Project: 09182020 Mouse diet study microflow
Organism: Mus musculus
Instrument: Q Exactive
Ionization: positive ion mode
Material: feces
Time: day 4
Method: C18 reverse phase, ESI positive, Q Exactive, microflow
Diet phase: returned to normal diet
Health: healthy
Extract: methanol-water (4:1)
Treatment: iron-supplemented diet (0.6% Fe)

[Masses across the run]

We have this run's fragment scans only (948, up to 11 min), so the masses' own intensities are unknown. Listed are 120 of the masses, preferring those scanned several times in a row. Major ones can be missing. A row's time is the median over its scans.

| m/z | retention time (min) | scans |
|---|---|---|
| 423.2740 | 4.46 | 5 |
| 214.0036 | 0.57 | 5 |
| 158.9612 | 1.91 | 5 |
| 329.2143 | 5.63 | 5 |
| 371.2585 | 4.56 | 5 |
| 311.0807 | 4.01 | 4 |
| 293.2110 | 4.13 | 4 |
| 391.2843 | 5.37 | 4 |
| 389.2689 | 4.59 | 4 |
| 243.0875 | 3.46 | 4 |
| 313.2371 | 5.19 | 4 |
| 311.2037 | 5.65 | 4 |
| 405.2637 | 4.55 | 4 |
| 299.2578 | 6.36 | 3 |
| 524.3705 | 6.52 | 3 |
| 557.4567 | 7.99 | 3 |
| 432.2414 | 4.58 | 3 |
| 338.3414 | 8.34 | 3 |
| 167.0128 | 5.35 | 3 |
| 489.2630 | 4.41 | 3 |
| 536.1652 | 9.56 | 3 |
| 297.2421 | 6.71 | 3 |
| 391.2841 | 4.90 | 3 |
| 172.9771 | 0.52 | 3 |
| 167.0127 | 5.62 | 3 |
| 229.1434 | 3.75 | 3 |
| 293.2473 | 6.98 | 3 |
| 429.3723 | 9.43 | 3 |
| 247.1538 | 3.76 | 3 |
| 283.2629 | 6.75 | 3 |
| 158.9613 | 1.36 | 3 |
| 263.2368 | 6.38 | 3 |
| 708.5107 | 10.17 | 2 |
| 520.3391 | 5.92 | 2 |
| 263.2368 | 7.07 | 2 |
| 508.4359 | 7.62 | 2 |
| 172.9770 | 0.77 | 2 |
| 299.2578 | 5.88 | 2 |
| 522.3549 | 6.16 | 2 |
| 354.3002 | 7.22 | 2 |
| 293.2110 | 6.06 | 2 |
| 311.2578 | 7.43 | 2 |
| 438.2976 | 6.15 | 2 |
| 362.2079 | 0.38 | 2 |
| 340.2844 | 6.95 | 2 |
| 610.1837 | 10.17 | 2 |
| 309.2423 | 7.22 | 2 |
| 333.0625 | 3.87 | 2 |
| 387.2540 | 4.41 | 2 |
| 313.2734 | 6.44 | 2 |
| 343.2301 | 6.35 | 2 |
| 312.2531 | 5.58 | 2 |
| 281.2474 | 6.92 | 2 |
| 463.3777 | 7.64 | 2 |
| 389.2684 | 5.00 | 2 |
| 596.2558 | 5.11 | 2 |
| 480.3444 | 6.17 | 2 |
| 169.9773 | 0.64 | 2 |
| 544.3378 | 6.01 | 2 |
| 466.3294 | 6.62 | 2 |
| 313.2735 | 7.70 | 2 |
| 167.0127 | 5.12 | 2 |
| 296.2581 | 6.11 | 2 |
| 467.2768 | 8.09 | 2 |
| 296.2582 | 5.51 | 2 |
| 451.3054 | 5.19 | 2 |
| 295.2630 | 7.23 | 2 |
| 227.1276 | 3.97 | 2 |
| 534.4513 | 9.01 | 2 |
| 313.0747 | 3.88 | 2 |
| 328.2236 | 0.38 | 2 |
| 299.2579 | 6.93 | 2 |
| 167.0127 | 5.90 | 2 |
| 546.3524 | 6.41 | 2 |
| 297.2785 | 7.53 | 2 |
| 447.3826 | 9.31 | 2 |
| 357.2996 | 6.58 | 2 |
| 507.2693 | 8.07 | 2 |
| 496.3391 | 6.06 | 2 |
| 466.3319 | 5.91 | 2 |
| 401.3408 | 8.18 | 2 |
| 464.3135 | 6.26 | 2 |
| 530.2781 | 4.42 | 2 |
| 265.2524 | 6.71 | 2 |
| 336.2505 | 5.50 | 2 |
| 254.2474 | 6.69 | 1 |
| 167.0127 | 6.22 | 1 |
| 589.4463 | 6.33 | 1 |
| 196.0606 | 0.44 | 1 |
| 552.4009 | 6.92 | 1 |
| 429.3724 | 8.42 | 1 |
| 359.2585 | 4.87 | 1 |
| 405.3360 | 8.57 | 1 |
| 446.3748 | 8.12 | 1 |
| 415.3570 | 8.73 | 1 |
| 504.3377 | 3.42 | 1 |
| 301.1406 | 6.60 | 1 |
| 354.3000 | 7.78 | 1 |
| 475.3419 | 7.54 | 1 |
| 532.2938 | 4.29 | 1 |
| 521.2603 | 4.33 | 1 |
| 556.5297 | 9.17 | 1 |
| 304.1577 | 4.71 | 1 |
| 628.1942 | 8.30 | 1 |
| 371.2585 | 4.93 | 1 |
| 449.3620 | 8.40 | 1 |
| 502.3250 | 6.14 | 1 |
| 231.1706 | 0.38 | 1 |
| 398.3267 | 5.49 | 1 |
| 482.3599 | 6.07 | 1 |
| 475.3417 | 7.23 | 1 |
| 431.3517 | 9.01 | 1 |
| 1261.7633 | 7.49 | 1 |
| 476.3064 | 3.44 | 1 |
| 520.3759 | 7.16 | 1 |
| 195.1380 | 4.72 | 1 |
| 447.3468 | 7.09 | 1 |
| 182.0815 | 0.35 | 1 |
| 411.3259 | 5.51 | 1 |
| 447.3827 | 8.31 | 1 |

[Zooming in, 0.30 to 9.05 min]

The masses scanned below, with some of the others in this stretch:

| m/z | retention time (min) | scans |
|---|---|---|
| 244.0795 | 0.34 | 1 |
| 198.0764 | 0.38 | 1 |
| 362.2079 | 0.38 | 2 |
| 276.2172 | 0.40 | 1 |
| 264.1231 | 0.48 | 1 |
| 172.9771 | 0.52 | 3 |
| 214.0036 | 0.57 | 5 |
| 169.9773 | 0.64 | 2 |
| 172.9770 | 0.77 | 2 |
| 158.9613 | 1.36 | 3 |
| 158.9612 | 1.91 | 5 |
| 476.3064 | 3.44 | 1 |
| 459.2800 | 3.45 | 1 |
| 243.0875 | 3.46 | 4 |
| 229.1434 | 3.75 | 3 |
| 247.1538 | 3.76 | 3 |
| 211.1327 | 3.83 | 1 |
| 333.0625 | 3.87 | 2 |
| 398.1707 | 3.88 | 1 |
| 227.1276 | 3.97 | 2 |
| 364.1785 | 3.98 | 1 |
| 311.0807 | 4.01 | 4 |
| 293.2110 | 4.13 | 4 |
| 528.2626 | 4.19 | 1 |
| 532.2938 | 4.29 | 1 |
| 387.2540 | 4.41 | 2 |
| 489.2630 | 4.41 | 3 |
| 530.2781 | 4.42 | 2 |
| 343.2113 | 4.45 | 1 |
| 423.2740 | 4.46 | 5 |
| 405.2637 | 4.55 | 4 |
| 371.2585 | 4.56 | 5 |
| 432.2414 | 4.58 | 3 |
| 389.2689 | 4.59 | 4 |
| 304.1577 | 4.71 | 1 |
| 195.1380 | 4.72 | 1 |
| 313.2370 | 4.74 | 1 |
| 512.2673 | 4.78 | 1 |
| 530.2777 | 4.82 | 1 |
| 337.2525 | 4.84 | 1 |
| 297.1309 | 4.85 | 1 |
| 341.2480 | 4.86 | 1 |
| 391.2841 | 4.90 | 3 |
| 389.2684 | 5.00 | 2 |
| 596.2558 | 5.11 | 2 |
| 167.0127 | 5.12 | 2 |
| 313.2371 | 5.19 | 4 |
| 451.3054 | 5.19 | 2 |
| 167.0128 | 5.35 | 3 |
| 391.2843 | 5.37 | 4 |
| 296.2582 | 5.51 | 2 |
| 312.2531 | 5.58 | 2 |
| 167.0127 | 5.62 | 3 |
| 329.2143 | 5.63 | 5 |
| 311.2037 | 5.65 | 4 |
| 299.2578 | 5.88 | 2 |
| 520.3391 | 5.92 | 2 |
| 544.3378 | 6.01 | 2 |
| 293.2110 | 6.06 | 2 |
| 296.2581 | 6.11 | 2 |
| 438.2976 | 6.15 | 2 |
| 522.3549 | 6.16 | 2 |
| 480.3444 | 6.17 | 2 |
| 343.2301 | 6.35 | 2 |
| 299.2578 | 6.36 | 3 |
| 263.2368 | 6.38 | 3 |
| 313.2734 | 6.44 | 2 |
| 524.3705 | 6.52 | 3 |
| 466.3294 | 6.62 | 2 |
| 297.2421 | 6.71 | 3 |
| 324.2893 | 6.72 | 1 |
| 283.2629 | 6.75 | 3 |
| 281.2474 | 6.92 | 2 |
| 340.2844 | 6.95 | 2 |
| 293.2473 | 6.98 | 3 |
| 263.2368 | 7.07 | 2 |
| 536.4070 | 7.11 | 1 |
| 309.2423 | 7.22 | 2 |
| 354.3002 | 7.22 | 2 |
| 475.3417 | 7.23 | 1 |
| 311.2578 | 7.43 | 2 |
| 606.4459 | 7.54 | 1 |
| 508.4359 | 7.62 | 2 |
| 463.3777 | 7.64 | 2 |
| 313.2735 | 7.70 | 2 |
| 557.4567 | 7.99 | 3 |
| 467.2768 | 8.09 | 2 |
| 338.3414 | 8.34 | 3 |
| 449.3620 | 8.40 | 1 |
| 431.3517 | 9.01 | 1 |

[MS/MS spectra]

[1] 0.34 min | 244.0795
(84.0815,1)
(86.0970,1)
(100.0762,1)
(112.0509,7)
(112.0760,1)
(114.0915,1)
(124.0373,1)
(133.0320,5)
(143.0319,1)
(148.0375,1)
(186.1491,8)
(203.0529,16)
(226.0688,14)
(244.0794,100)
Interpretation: C8H15NNaO6+; most likely C8H15NO6 as [M+Na]+. No structure assigned. Confidence 0.96. Likely class: Organooxygen compounds.
Assigned peaks: 244.0794 = C8H15NNaO6+ (precursor) | 226.0688 = C8H13NNaO5+ loss of H2O | 203.0529 = C6H12NaO6+ loss of C2H3N | 143.0319 = C4H8NaO4+ loss of C4H7NO2 | 124.0373 = C4H7NNaO2+ loss of C4H8O4 | 114.0915 = C6H12NO+ loss of C2H3NaO5 | 112.0760 = C6H10NO+ loss of C2H5NaO5 | 100.0762 = C5H10NO+ loss of C3H5NaO5 | 86.0970 = C5H12N+ loss of C3H3NaO6 | 84.0815 = C5H10N+ loss of C3H5NaO6
Ranked candidates for C8H15NO6 [M+Na]+: N-Acetyl-D-Mannosamine, CC(=O)NC(C=O)C(O)C(O)C(O)CO: 0.23 | N-acetylglucosamine, CC(=O)NC1C(O)OC(CO)C(O)C1O: 0.05 | other: 0.72

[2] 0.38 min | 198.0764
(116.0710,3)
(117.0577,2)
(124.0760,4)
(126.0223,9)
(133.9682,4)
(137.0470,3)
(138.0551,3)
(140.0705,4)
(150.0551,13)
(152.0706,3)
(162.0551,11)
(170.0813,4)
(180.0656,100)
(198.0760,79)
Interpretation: C9H12NO4+; most likely C9H11NO4 as [M+H]+. No structure assigned. Confidence 0.89.
Assigned peaks: 198.0760 = C9H12NO4+ (precursor) | 180.0656 = C9H10NO3+ loss of H2O | 162.0551 = C9H8NO2+ loss of 2 H2O | 150.0551 = C8H8NO2+ loss of CH4O2 | 140.0705 = C7H10NO2+ loss of C2H2O2
Ranked candidates for C9H11NO4 [M+H]+: 3-hydroxy-2-(4-hydroxyanilino)propanoic acid, O=C(O)C(CO)Nc1ccc(O)cc1: 0.22 | O=C(O)c1ccc(O)c(NCCO)c1 (in silico): 0.11 | other: 0.67

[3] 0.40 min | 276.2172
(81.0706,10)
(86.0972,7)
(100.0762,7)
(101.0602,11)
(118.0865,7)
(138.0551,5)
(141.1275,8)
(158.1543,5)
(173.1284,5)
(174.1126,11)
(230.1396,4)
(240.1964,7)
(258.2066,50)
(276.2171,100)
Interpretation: C14H30NO4+; most likely C14H29NO4 as [M+H]+. No structure assigned. Confidence 0.91.
Assigned peaks: 276.2171 = C14H30NO4+ (precursor) | 258.2066 = C14H28NO3+ loss of H2O | 240.1964 = C14H26NO2+ loss of 2 H2O | 174.1126 = C8H16NO3+ loss of C6H14O | 158.1543 = C9H20NO+ loss of C5H10O3 | 141.1275 = C9H17O+ loss of C5H13NO3 | 118.0865 = C5H12NO2+ loss of C9H18O2 | 101.0602 = C5H9O2+ loss of C9H21NO2 | 100.0762 = C5H10NO+ loss of C9H20O3 | 86.0972 = C5H12N+ loss of C9H18O4 | 81.0706 = C6H9+

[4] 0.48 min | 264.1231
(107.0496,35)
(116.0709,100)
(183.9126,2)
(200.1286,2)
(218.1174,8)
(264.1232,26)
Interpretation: C14H18NO4+; most likely C14H17NO4 as [M+H]+. No structure assigned. Confidence 1.00. Likely class: Carboxylic acids and derivatives.
Assigned peaks: 264.1232 = C14H18NO4+ (precursor) | 218.1174 = C13H16NO2+ loss of CH2O2 | 116.0709 = C5H10NO2+ loss of C9H8O2 | 107.0496 = C7H7O+ loss of C7H11NO3
Ranked candidates for C14H17NO4 [M+H]+: O=C(O)C1CCCN1C(=O)CCc1ccc(O)cc1 (in silico): 0.21 | other: 0.79

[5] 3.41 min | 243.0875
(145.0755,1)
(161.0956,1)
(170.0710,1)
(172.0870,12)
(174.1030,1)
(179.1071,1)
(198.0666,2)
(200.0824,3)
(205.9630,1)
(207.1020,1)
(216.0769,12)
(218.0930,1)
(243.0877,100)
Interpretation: Best structure, with high confidence: lumichrome, Cc1cc2nc3[nH]c(=O)[nH]c(=O)c3nc2cc1C (C12H10N4O2, [M+H]+). Confidence 0.95. Likely class: Pteridines and derivatives.
Assigned peaks: 243.0877 = C12H11N4O2+ (precursor) | 216.0769 = C11H10N3O2+ loss of HCN | 200.0824 = C11H10N3O+ loss of HNCO | 198.0666 = C11H8N3O+ loss of CH3NO | 172.0870 = C10H10N3+ loss of C2HNO2 | 170.0710 = C10H8N3+ loss of C2H3NO2 | 145.0755 = C9H9N2+ loss of C3H2N2O2
Ranked candidates for C12H10N4O2 [M+H]+: lumichrome, Cc1cc2nc3[nH]c(=O)[nH]c(=O)c3nc2cc1C: 0.95 | other: 0.05

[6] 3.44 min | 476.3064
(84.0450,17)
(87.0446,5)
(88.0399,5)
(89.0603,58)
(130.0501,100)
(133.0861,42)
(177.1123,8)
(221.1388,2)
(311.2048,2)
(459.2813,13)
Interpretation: Tentative composition C20H46NO11+. Confidence 0.79. Likely class: Organooxygen compounds.
Assigned peaks: 459.2813 = C20H43O11+ loss of NH3 | 177.1123 = C8H17O4+ | 133.0861 = C6H13O3+ | 89.0603 = C4H9O2+ | 87.0446 = C4H7O2+

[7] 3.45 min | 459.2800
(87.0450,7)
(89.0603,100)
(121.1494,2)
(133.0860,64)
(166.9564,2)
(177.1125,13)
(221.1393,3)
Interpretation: Best structure, with high confidence: decaethylene glycol, OCCOCCOCCOCCOCCOCCOCCOCCOCCOCCO (C20H42O11, [M+H]+). Confidence 0.91. Likely class: Organooxygen compounds.
Assigned peaks: 177.1125 = C8H17O4+ (piece *CCOCCOCCOCCO) | 133.0860 = C6H13O3+ (piece *CCOCCOCCO) | 89.0603 = C4H9O2+ (piece *CCOCCO) | 87.0450 = C4H7O2+
Ranked candidates for C20H42O11 [M+H]+: decaethylene glycol, OCCOCCOCCOCCOCCOCCOCCOCCOCCOCCO: 0.91 | other: 0.09

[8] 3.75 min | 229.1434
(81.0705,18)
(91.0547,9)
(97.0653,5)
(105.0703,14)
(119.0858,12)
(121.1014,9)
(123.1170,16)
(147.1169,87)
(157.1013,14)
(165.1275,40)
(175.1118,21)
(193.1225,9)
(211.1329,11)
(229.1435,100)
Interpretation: Tentative: FA 12:2;O2 (C12H20O4, [M+H]+). Compound class: fatty acid.
Assigned peaks: 229.1435 = C12H21O4+ (precursor) | 193.1225 = C12H17O2+ loss of 2 H2O | 175.1118 = C12H15O+ loss of 3 H2O | 165.1275 = C11H17O+ loss of CH2O2 + H2O | 157.1013 = C12H13+ | 147.1169 = C11H15+ | 123.1170 = C9H15+ loss of C3H6O4 | 119.0858 = C9H11+ | 105.0703 = C8H9+ | 97.0653 = C6H9O+ loss of C6H12O3 | 91.0547 = C7H7+ | 81.0705 = C6H9+ loss of C6H12O4

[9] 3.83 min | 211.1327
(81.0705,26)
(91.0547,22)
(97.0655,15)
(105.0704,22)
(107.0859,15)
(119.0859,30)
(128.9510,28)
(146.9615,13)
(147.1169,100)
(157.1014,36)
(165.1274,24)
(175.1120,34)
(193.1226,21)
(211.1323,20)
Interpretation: Appears at about the same time as scan 8, and the two masses fit one molecule, C12H20O4, as [M+H]+ there and [M+H-H2O]+ here. That would make the ion C12H19O3+.
Assigned peaks: 211.1323 = C12H19O3+ (precursor) | 193.1226 = C12H17O2+ loss of H2O | 175.1120 = C12H15O+ loss of 2 H2O | 165.1274 = C11H17O+ loss of CH2O2 | 157.1014 = C12H13+ loss of 3 H2O | 147.1169 = C11H15+ loss of CH2O2 + H2O | 119.0859 = C9H11+ loss of C3H8O3 | 107.0859 = C8H11+ loss of C4H8O3 | 105.0704 = C8H9+ loss of C4H10O3 | 97.0655 = C6H9O+ loss of C6H10O2 | 91.0547 = C7H7+ loss of C5H12O3 | 81.0705 = C6H9+ loss of C6H10O3

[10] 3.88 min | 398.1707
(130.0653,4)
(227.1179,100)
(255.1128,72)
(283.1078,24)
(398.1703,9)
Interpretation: C21H24N3O5+; most likely C21H23N3O5 as [M+H]+. No structure assigned. Confidence 0.95. Likely class: Carboxylic acids and derivatives.
Assigned peaks: 398.1703 = C21H24N3O5+ (precursor) | 283.1078 = C16H15N2O3+ loss of C5H9NO2 | 255.1128 = C15H15N2O2+ loss of C6H9NO3 | 227.1179 = C14H15N2O+ loss of C7H9NO4 | 130.0653 = C9H8N+

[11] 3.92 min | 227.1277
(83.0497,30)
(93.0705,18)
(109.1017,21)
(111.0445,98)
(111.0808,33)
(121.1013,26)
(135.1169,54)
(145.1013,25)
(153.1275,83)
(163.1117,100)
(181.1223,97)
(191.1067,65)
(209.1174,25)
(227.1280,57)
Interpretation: C12H19O4+; most likely C12H18O4 as [M+H]+. No structure assigned. Confidence 0.85.
Assigned peaks: 227.1280 = C12H19O4+ (precursor) | 209.1174 = C12H17O3+ loss of H2O | 191.1067 = C12H15O2+ loss of 2 H2O | 181.1223 = C11H17O2+ loss of CH2O2 | 163.1117 = C11H15O+ loss of CH2O2 + H2O | 153.1275 = C10H17O+ loss of C2H2O3 | 145.1013 = C11H13+ | 135.1169 = C10H15+ loss of C2H4O4 | 111.0808 = C7H11O+ loss of C5H8O3 | 111.0445 = C6H7O2+ loss of C6H12O2 | 109.1017 = C8H13+ loss of C4H6O4 | 93.0705 = C7H9+ loss of C5H10O4 | 83.0497 = C5H7O+ loss of C7H12O3

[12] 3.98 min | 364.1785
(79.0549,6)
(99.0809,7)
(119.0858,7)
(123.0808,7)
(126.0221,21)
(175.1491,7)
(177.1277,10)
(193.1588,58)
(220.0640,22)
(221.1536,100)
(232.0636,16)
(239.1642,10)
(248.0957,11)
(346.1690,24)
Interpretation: C16H30NO6S+; most likely C16H29NO6S as [M+H]+. No structure assigned. Confidence 0.91. Likely class: Fatty Acyls.
Assigned peaks: 346.1690 = C16H28NO5S+ loss of H2O | 248.0957 = C10H18NO4S+ loss of C6H12O2 | 239.1642 = C14H23O3+ loss of C2H7NO3S | 232.0636 = C9H14NO4S+ loss of C7H16O2 | 221.1536 = C14H21O2+ | 220.0640 = C8H14NO4S+ loss of C8H16O2 | 193.1588 = C13H21O+ loss of C3H9NO5S | 177.1277 = C12H17O+ | 175.1491 = C13H19+ | 126.0221 = C2H8NO3S+ | 123.0808 = C8H11O+ | 119.0858 = C9H11+ | 99.0809 = C6H11O+ | 79.0549 = C6H7+
Ranked candidates for C16H29NO6S [M+H]+: CCCCCC(=O)CCC(=O)CCCCC(=O)NCCS(=O)(=O)O (in silico): 0.15 | CCCCCC(=O)CCCC(=O)CCCC(=O)NCCS(=O)(=O)O (in silico): 0.03 | other: 0.82

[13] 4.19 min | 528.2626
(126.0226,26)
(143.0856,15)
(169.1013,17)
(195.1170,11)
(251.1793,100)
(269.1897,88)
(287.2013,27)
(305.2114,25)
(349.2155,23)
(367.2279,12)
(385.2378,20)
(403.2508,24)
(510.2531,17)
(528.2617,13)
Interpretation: Tentative composition C26H42NO8S+. This ion alone may not settle the call. Confidence 0.60.
Assigned peaks: 528.2617 = C26H42NO8S+ (precursor) | 510.2531 = C26H40NO7S+ loss of H2O | 385.2378 = C24H33O4+ | 367.2279 = C24H31O3+ | 305.2114 = C19H29O3+ | 287.2013 = C19H27O2+ | 251.1793 = C19H23+ | 195.1170 = C15H15+ | 169.1013 = C13H13+ | 143.0856 = C11H11+ | 126.0226 = C2H8NO3S+

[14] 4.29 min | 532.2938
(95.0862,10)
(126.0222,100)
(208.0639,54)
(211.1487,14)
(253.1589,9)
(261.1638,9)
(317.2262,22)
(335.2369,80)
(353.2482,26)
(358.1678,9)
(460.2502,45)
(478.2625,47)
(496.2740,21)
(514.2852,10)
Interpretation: C26H46NO8S+; most likely C26H45NO8S as [M+H]+. No structure assigned. Confidence 0.95. Likely class: Steroids and steroid derivatives.
Assigned peaks: 514.2852 = C26H44NO7S+ loss of H2O | 496.2740 = C26H42NO6S+ loss of 2 H2O | 478.2625 = C26H40NO5S+ loss of 3 H2O | 460.2502 = C23H40O7S+• | 353.2482 = C24H33O2+ | 335.2369 = C24H31O+ | 261.1638 = C20H21+ | 253.1589 = C18H21O+ | 211.1487 = C16H19+ | 208.0639 = C7H14NO4S+ | 126.0222 = C2H8NO3S+ | 95.0862 = C7H11+
Ranked candidates for C26H45NO8S [M+H]+: CC(CCC(=O)NCCS(=O)(=O)O)C1CCC2(O)C3C(O)CC4CC(O)CC(O)C4(C)C3CCC12C: 0.04 | CC(CCC(=O)NCCS(=O)(=O)O)C1CCC2C3C(O)C(O)C4CC(O)CCC4(C)C3CC(O)C12C (in silico): 0.03 | CC(CCC(=O)NCCS(=O)(=O)O)C1C(O)CC2C3C(O)C(O)C4CC(O)CCC4(C)C3CCC21C (in silico): 0.03 | other: 0.90

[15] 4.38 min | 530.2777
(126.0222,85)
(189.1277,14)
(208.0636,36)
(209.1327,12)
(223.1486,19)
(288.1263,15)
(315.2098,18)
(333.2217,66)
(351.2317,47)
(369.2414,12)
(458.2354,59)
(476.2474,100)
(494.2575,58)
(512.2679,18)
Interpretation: C26H44NO8S+; most likely C26H43NO8S as [M+H]+. No structure assigned. Confidence 0.95. Likely class: Steroids and steroid derivatives.
Assigned peaks: 512.2679 = C26H42NO7S+ loss of H2O | 494.2575 = C26H40NO6S+ loss of 2 H2O | 476.2474 = C26H38NO5S+ loss of 3 H2O | 458.2354 = C23H38O7S+• | 333.2217 = C24H29O+ | 288.1263 = C13H22NO4S+ | 223.1486 = C17H19+ | 209.1327 = C16H17+ | 208.0636 = C7H14NO4S+ | 189.1277 = C13H17O+ | 126.0222 = C2H8NO3S+

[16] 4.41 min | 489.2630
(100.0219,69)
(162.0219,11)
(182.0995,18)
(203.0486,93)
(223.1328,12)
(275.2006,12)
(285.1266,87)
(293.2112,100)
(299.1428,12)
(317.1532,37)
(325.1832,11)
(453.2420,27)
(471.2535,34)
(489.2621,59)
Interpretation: Tentative composition C23H41N2O7S+. Confidence 0.69.
Assigned peaks: 489.2621 = C23H41N2O7S+ (precursor) | 471.2535 = C23H39N2O6S+ loss of H2O | 453.2420 = C23H37N2O5S+ loss of 2 H2O | 325.1832 = C18H29O3S+ loss of C5H12N2O4 | 317.1532 = C14H25N2O4S+ loss of C9H16O3 | 299.1428 = C14H23N2O3S+ loss of C9H18O4 | 293.2112 = C18H29O3+ loss of C5H12N2O4S | 285.1266 = C13H21N2O3S+ | 275.2006 = C18H27O2+ | 223.1328 = C13H19O3+ | 203.0486 = C7H11N2O3S+ | 182.0995 = C10H16NS+ | 162.0219 = C5H8NO3S+ | 100.0219 = C4H6NS+
Ranked candidates for C23H40N2O7S [M+H]+: CCCCCC(O)C(C=CC(=O)CCCCCCCC(=O)O)SCC(N)C(=O)NCC(=O)O (in silico): 0.20 | other: 0.80

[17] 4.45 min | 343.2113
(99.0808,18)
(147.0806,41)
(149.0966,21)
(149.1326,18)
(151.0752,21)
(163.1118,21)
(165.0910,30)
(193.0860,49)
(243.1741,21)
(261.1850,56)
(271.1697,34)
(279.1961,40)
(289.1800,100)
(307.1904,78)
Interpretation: Ion formula C18H31O6+; adduct and structure open. Confidence 1.00.
Assigned peaks: 307.1904 = C18H27O4+ loss of 2 H2O | 289.1800 = C18H25O3+ loss of 3 H2O | 279.1961 = C17H27O3+ loss of CH2O2 + H2O | 271.1697 = C18H23O2+ | 261.1850 = C17H25O2+ | 243.1741 = C17H23O+ | 165.0910 = C10H13O2+ loss of C8H18O4 | 163.1118 = C11H15O+ loss of C7H16O5 | 151.0752 = C9H11O2+ loss of C9H20O4 | 149.1326 = C11H17+ loss of C7H14O6 | 149.0966 = C10H13O+ loss of C8H18O5 | 147.0806 = C10H11O+ | 99.0808 = C6H11O+

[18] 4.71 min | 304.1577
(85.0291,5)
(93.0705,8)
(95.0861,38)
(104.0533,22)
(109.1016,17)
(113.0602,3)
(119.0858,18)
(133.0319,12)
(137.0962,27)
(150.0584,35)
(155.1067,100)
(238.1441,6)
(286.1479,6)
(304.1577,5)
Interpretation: C14H26NO4S+; most likely C14H25NO4S as [M+H]+. No structure assigned. Confidence 0.99. Likely class: Carboxylic acids and derivatives.
Assigned peaks: 304.1577 = C14H26NO4S+ (precursor) | 286.1479 = C14H24NO3S+ loss of H2O | 238.1441 = C13H20NO3+ | 155.1067 = C9H15O2+ loss of C5H11NO2S | 150.0584 = C5H12NO2S+ loss of C9H14O2 | 137.0962 = C9H13O+ loss of C5H13NO3S | 133.0319 = C5H9O2S+ loss of C9H17NO2 | 119.0858 = C9H11+ | 109.1016 = C8H13+ loss of C6H13NO4S | 104.0533 = C4H10NS+ | 95.0861 = C7H11+ | 93.0705 = C7H9+ | 85.0291 = C4H5O2+
Ranked candidates for C14H25NO4S [M+H]+: CCCCCC(=O)CCC(=O)NC(CCSC)C(=O)O (in silico): 0.11 | CSCCC(NC(=O)CCC(=O)CCC(C)C)C(=O)O (in silico): 0.06 | other: 0.83

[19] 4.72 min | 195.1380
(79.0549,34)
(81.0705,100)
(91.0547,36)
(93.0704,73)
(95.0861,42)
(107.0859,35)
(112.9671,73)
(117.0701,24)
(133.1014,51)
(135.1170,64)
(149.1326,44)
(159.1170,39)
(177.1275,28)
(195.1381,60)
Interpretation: Ion formula C12H19O2+; adduct and structure open. Confidence 1.00.
Assigned peaks: 195.1381 = C12H19O2+ (precursor) | 177.1275 = C12H17O+ loss of H2O | 159.1170 = C12H15+ loss of 2 H2O | 149.1326 = C11H17+ loss of CH2O2 | 135.1170 = C10H15+ loss of C2H4O2 | 133.1014 = C10H13+ loss of C2H6O2 | 117.0701 = C9H9+ | 107.0859 = C8H11+ loss of C4H8O2 | 95.0861 = C7H11+ loss of C5H8O2 | 93.0704 = C7H9+ loss of C5H10O2 | 91.0547 = C7H7+ loss of C5H12O2 | 81.0705 = C6H9+ loss of C6H10O2 | 79.0549 = C6H7+ loss of C6H12O2

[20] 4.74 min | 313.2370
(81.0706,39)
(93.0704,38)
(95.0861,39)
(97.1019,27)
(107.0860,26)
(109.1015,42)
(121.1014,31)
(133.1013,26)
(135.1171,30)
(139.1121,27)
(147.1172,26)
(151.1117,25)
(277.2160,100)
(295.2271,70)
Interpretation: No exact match. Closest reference: FA 18:2;O3 ([M+H-H2O]+ 311.2217), shifted by +2.0157 (+H2). 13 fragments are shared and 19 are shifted. That gives C18H33O4+. Treat the relationship as a lead only.
Assigned peaks: 295.2271 = C18H31O3+ loss of H2O | 277.2160 = C18H29O2+ loss of 2 H2O | 151.1117 = C10H15O+ loss of C8H18O3 | 147.1172 = C11H15+ | 139.1121 = C9H15O+ loss of C9H18O3 | 135.1171 = C10H15+ loss of C8H18O4 | 133.1013 = C10H13+ | 109.1015 = C8H13+ | 107.0860 = C8H11+ | 97.1019 = C7H13+ | 95.0861 = C7H11+ | 93.0704 = C7H9+ | 81.0706 = C6H9+

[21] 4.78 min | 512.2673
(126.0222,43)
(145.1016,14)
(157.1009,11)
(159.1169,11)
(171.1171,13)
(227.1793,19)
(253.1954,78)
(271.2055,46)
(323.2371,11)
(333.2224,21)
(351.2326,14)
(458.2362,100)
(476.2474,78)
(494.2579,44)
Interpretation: Tentative composition C26H42NO7S+. Confidence 0.88. Likely class: Steroids and steroid derivatives.
Assigned peaks: 494.2579 = C26H40NO6S+ loss of H2O | 476.2474 = C26H38NO5S+ loss of 2 H2O | 458.2362 = C26H36NO4S+ loss of 3 H2O | 351.2326 = C24H31O2+ | 333.2224 = C24H29O+ | 323.2371 = C23H31O+ | 271.2055 = C19H27O+ | 253.1954 = C19H25+ | 227.1793 = C17H23+ | 171.1171 = C13H15+ | 159.1169 = C12H15+ | 157.1009 = C12H13+ | 145.1016 = C11H13+ | 126.0222 = C2H8NO3S+

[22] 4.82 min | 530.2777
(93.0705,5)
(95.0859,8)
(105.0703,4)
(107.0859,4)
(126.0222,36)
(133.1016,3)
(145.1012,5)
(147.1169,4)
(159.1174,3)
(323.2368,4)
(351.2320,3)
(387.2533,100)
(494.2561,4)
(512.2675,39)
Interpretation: Tentative composition C26H44NO8S+. Confidence 0.88.
Assigned peaks: 387.2533 = C24H35O4+ | 147.1169 = C11H15+ | 145.1012 = C11H13+ | 126.0222 = C2H8NO3S+ | 107.0859 = C8H11+ | 95.0859 = C7H11+ | 93.0705 = C7H9+

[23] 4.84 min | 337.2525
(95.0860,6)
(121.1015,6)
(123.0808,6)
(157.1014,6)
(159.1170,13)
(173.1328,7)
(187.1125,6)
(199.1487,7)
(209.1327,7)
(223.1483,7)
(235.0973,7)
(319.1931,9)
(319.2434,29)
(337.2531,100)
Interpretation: Tentative composition C24H33O+. May be an in-source fragment. Confidence 0.50.
Assigned peaks: 337.2531 = C24H33O+ (precursor) | 319.2434 = C24H31+ loss of H2O | 223.1483 = C17H19+ loss of C7H14O | 209.1327 = C16H17+ loss of C8H16O | 199.1487 = C15H19+ loss of C9H14O | 187.1125 = C13H15O+ loss of C11H18 | 173.1328 = C13H17+ loss of C11H16O | 159.1170 = C12H15+ loss of C12H18O | 157.1014 = C12H13+ loss of C12H20O | 123.0808 = C8H11O+ | 95.0860 = C7H11+

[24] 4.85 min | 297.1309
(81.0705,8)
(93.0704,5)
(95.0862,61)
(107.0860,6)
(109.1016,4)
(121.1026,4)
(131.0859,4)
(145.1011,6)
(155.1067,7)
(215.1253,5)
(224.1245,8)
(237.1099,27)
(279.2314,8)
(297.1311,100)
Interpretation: C13H22NaO6+; most likely C13H22O6 as [M+Na]+. No structure assigned. Confidence 0.97.
Assigned peaks: 297.1311 = C13H22NaO6+ (precursor) | 237.1099 = C11H18NaO4+ loss of C2H4O2 | 215.1253 = C9H20NaO4+ loss of C4H2O2 | 155.1067 = C9H15O2+ loss of C4H7NaO4 | 145.1011 = C11H13+ | 131.0859 = C10H11+ | 109.1016 = C8H13+ loss of C5H9NaO6 | 107.0860 = C8H11+ loss of C5H11NaO6 | 95.0862 = C7H11+ | 93.0704 = C7H9+ | 81.0705 = C6H9+

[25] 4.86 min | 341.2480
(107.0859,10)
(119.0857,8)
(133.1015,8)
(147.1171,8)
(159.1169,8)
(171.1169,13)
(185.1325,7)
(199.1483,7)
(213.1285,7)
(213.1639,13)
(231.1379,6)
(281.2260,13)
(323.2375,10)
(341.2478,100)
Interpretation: Ion formula C23H33O2+; adduct and structure open. Confidence 1.00. Likely class: Steroids and steroid derivatives.
Assigned peaks: 341.2478 = C23H33O2+ (precursor) | 323.2375 = C23H31O+ loss of H2O | 231.1379 = C15H19O2+ loss of C8H14 | 213.1639 = C16H21+ loss of C7H12O2 | 213.1285 = C15H17O+ loss of C8H16O | 199.1483 = C15H19+ loss of C8H14O2 | 185.1325 = C14H17+ loss of C9H16O2 | 171.1169 = C13H15+ loss of C10H18O2 | 159.1169 = C12H15+ loss of C11H18O2 | 147.1171 = C11H15+ loss of C12H18O2 | 133.1015 = C10H13+ | 119.0857 = C9H11+ | 107.0859 = C8H11+

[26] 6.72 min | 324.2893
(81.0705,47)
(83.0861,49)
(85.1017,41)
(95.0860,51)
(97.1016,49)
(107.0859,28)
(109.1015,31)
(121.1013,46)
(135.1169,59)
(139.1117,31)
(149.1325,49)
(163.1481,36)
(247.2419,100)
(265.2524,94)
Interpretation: Tentative composition C20H38NO2+. Confidence 0.89.
Assigned peaks: 265.2524 = C18H33O+ loss of C2H5NO | 247.2419 = C18H31+ loss of C2H7NO2 | 163.1481 = C12H19+ loss of C8H19NO2 | 149.1325 = C11H17+ loss of C9H21NO2 | 139.1117 = C9H15O+ loss of C11H23NO | 135.1169 = C10H15+ loss of C10H23NO2 | 109.1015 = C8H13+ | 107.0859 = C8H11+ | 97.1016 = C7H13+ | 95.0860 = C7H11+ | 85.1017 = C6H13+ | 83.0861 = C6H11+ | 81.0705 = C6H9+

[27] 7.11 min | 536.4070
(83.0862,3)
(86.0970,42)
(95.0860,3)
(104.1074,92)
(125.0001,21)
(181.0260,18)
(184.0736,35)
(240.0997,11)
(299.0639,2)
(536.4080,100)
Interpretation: A weak lead: LPC O-20:1, C28H58NO6P, [M+H]+. Confidence 0.56.
Assigned peaks: 536.4080 = C28H59NO6P+ (precursor) | 240.0997 = C8H19NO5P+ | 184.0736 = C5H15NO4P+ | 181.0260 = C5H10O5P+ | 125.0001 = C2H6O4P+ | 104.1074 = C5H14NO+ | 86.0970 = C5H12N+

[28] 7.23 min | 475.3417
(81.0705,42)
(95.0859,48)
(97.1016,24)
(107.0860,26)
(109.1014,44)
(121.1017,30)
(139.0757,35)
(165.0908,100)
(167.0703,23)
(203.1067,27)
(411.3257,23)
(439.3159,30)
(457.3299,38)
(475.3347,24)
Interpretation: Tentative composition C29H47O5+. Confidence 0.84.
Assigned peaks: 411.3257 = C28H43O2+ loss of CH2O2 + H2O | 203.1067 = C13H15O2+ | 167.0703 = C9H11O3+ | 165.0908 = C10H13O2+ | 139.0757 = C8H11O2+ | 109.1014 = C8H13+ | 107.0860 = C8H11+ | 97.1016 = C7H13+ | 95.0859 = C7H11+ | 81.0705 = C6H9+

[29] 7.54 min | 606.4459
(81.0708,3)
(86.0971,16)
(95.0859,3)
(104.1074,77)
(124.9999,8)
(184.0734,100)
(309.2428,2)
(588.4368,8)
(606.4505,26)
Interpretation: Fragments with one fitting formula: 104.1074 C5H14NO+, 86.0971 C5H12N+. Often a marker: 104.1074 (choline); isomers are possible.

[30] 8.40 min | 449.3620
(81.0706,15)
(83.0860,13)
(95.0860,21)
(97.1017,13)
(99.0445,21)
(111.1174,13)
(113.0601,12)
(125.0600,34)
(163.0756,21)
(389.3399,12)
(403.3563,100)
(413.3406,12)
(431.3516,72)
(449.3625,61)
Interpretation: Ion formula C28H49O4+; adduct and structure open.

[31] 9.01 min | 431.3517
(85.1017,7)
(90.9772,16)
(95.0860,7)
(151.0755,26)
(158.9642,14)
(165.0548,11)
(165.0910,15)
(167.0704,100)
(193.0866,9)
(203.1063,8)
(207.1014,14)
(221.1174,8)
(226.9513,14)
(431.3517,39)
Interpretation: C28H47O3+; most likely C28H46O3 as [M+H]+. No structure assigned. Confidence 0.73.
Assigned peaks: 431.3517 = C28H47O3+ (precursor) | 221.1174 = C13H17O3+ | 207.1014 = C12H15O3+ | 203.1063 = C13H15O2+ | 193.0866 = C11H13O3+ | 167.0704 = C9H11O3+ | 165.0910 = C10H13O2+ | 165.0548 = C9H9O3+ | 151.0755 = C9H11O2+ | 95.0860 = C7H11+ | 85.1017 = C6H13+
Ranked candidates for C28H46O3 [M+H]+: CC(=CCC1=C(O)C(C)=C(C)C(=O)C1=O)CCCC(C)CCCC(C)CCCC(C)C: 0.25 | CC1=C(C)C2=C(CCC(C)(CCCC(C)CCCC(C)CCCC(C)C)O2)C(=O)C1=O: 0.19 | 2-hexadecyl-2,7,8-trimethyl-3,4-dihydrochromene-5,6-dione, CCCCCCCCCCCCCCCCC1(C)CCC2=C(O1)C(C)=C(C)C(=O)C2=O: 0.03 | other: 0.53

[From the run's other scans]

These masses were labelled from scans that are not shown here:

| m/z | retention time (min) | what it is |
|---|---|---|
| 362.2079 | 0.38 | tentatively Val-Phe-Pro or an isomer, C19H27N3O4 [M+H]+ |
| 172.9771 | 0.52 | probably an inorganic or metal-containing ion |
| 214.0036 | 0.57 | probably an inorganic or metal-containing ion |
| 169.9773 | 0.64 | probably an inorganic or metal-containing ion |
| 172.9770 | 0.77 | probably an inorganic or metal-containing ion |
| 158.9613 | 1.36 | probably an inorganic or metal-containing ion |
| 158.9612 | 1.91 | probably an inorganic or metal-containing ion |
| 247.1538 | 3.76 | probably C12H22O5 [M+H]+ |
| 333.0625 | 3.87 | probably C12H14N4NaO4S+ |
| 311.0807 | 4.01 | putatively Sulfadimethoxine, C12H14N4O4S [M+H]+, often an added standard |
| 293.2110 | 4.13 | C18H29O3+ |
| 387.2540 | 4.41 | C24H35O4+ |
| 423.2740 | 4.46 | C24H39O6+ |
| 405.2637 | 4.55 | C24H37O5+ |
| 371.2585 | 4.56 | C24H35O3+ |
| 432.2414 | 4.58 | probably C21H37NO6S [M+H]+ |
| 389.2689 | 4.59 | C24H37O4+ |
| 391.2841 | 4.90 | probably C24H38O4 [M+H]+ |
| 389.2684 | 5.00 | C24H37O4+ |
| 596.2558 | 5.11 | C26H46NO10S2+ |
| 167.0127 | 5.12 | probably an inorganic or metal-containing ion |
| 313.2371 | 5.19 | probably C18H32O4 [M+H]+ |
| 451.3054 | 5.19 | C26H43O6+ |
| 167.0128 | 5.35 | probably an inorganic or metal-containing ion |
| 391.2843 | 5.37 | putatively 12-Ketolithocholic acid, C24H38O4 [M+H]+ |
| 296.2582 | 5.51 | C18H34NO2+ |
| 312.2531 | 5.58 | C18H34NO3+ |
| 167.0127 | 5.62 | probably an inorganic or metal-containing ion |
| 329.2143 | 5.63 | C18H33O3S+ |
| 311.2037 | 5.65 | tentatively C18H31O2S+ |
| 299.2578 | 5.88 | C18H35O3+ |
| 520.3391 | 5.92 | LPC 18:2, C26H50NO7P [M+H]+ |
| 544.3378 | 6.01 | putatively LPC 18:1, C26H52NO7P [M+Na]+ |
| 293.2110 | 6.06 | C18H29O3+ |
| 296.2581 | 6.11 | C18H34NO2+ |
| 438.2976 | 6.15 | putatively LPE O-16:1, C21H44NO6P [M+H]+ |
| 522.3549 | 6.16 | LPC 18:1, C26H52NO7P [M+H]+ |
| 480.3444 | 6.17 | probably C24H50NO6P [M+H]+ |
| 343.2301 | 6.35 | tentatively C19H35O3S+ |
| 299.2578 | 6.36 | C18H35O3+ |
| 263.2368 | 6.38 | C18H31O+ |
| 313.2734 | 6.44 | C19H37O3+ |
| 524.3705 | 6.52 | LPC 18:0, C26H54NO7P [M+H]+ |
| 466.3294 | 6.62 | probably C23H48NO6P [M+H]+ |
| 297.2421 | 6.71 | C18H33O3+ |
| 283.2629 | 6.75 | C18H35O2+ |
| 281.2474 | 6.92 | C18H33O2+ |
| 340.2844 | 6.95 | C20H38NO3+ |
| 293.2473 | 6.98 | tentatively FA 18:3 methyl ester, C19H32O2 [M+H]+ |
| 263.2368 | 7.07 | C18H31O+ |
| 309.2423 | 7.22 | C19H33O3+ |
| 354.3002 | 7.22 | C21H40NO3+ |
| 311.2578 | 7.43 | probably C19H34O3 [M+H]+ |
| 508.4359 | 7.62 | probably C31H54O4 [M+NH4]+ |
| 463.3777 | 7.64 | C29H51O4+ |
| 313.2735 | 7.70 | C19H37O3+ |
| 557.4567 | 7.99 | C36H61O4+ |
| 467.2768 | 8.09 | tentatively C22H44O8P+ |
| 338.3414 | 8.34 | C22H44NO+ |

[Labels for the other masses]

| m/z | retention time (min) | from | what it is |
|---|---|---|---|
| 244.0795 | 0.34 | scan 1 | probably C8H15NO6 [M+Na]+ |
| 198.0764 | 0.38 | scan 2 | probably C9H11NO4 [M+H]+ |
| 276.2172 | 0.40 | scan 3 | probably C14H29NO4 [M+H]+ |
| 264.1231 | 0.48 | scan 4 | probably C14H17NO4 [M+H]+ |
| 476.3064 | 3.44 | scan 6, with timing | probably [M+NH4]+ of the molecule that gives 459.2800 (decaethylene glycol), usually a lab contaminant |
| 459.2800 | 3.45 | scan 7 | decaethylene glycol, C20H42O11 [M+H]+, usually a lab contaminant |
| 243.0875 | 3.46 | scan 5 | lumichrome, C12H10N4O2 [M+H]+ |
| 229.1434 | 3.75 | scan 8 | tentatively FA 12:2;O2 or an isomer, C12H20O4 [M+H]+ |
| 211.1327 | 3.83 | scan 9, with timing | probably [M+H-H2O]+ of the molecule that gives 229.1434 (tentatively FA 12:2;O2 or an isomer) |
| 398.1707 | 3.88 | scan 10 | probably C21H23N3O5 [M+H]+ |
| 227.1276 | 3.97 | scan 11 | probably C12H18O4 [M+H]+ |
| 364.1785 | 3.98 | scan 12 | probably C16H29NO6S [M+H]+ |
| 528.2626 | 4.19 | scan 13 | tentatively C26H42NO8S+ |
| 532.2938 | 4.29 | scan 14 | probably C26H45NO8S [M+H]+ |
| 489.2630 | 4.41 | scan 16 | tentatively C23H41N2O7S+ |
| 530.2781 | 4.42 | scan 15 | probably C26H43NO8S [M+H]+ |
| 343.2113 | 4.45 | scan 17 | C18H31O6+ |
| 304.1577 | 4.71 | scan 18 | probably C14H25NO4S [M+H]+ |
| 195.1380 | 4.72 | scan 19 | C12H19O2+ |
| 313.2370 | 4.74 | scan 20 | C18H33O4+ |
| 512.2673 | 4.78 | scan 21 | tentatively C26H42NO7S+ |
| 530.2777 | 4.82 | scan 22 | tentatively C26H44NO8S+ |
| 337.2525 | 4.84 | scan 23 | tentatively C24H33O+ |
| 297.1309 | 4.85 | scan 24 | probably C13H22O6 [M+Na]+ |
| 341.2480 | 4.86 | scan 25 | C23H33O2+ |
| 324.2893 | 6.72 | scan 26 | tentatively C20H38NO2+ |
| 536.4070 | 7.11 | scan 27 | tentatively LPC O-20:1, C28H58NO6P [M+H]+ |
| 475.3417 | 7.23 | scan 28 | tentatively C29H47O5+ |
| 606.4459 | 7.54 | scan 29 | unassigned |
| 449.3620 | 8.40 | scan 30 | probably C28H49O4+ |
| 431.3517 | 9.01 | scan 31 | probably C28H46O3 [M+H]+ |

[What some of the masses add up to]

- At 3.45 min, 2 masses probably come from one molecule, decaethylene glycol (C20H42O11), usually a lab contaminant: 459.2800 [M+H]+ and 476.3064 [M+NH4]+.
- At 3.75 min, 2 masses probably come from one molecule, tentatively FA 12:2;O2 or an isomer (C12H20O4): 229.1434 [M+H]+ and 211.1327 [M+H-H2O]+.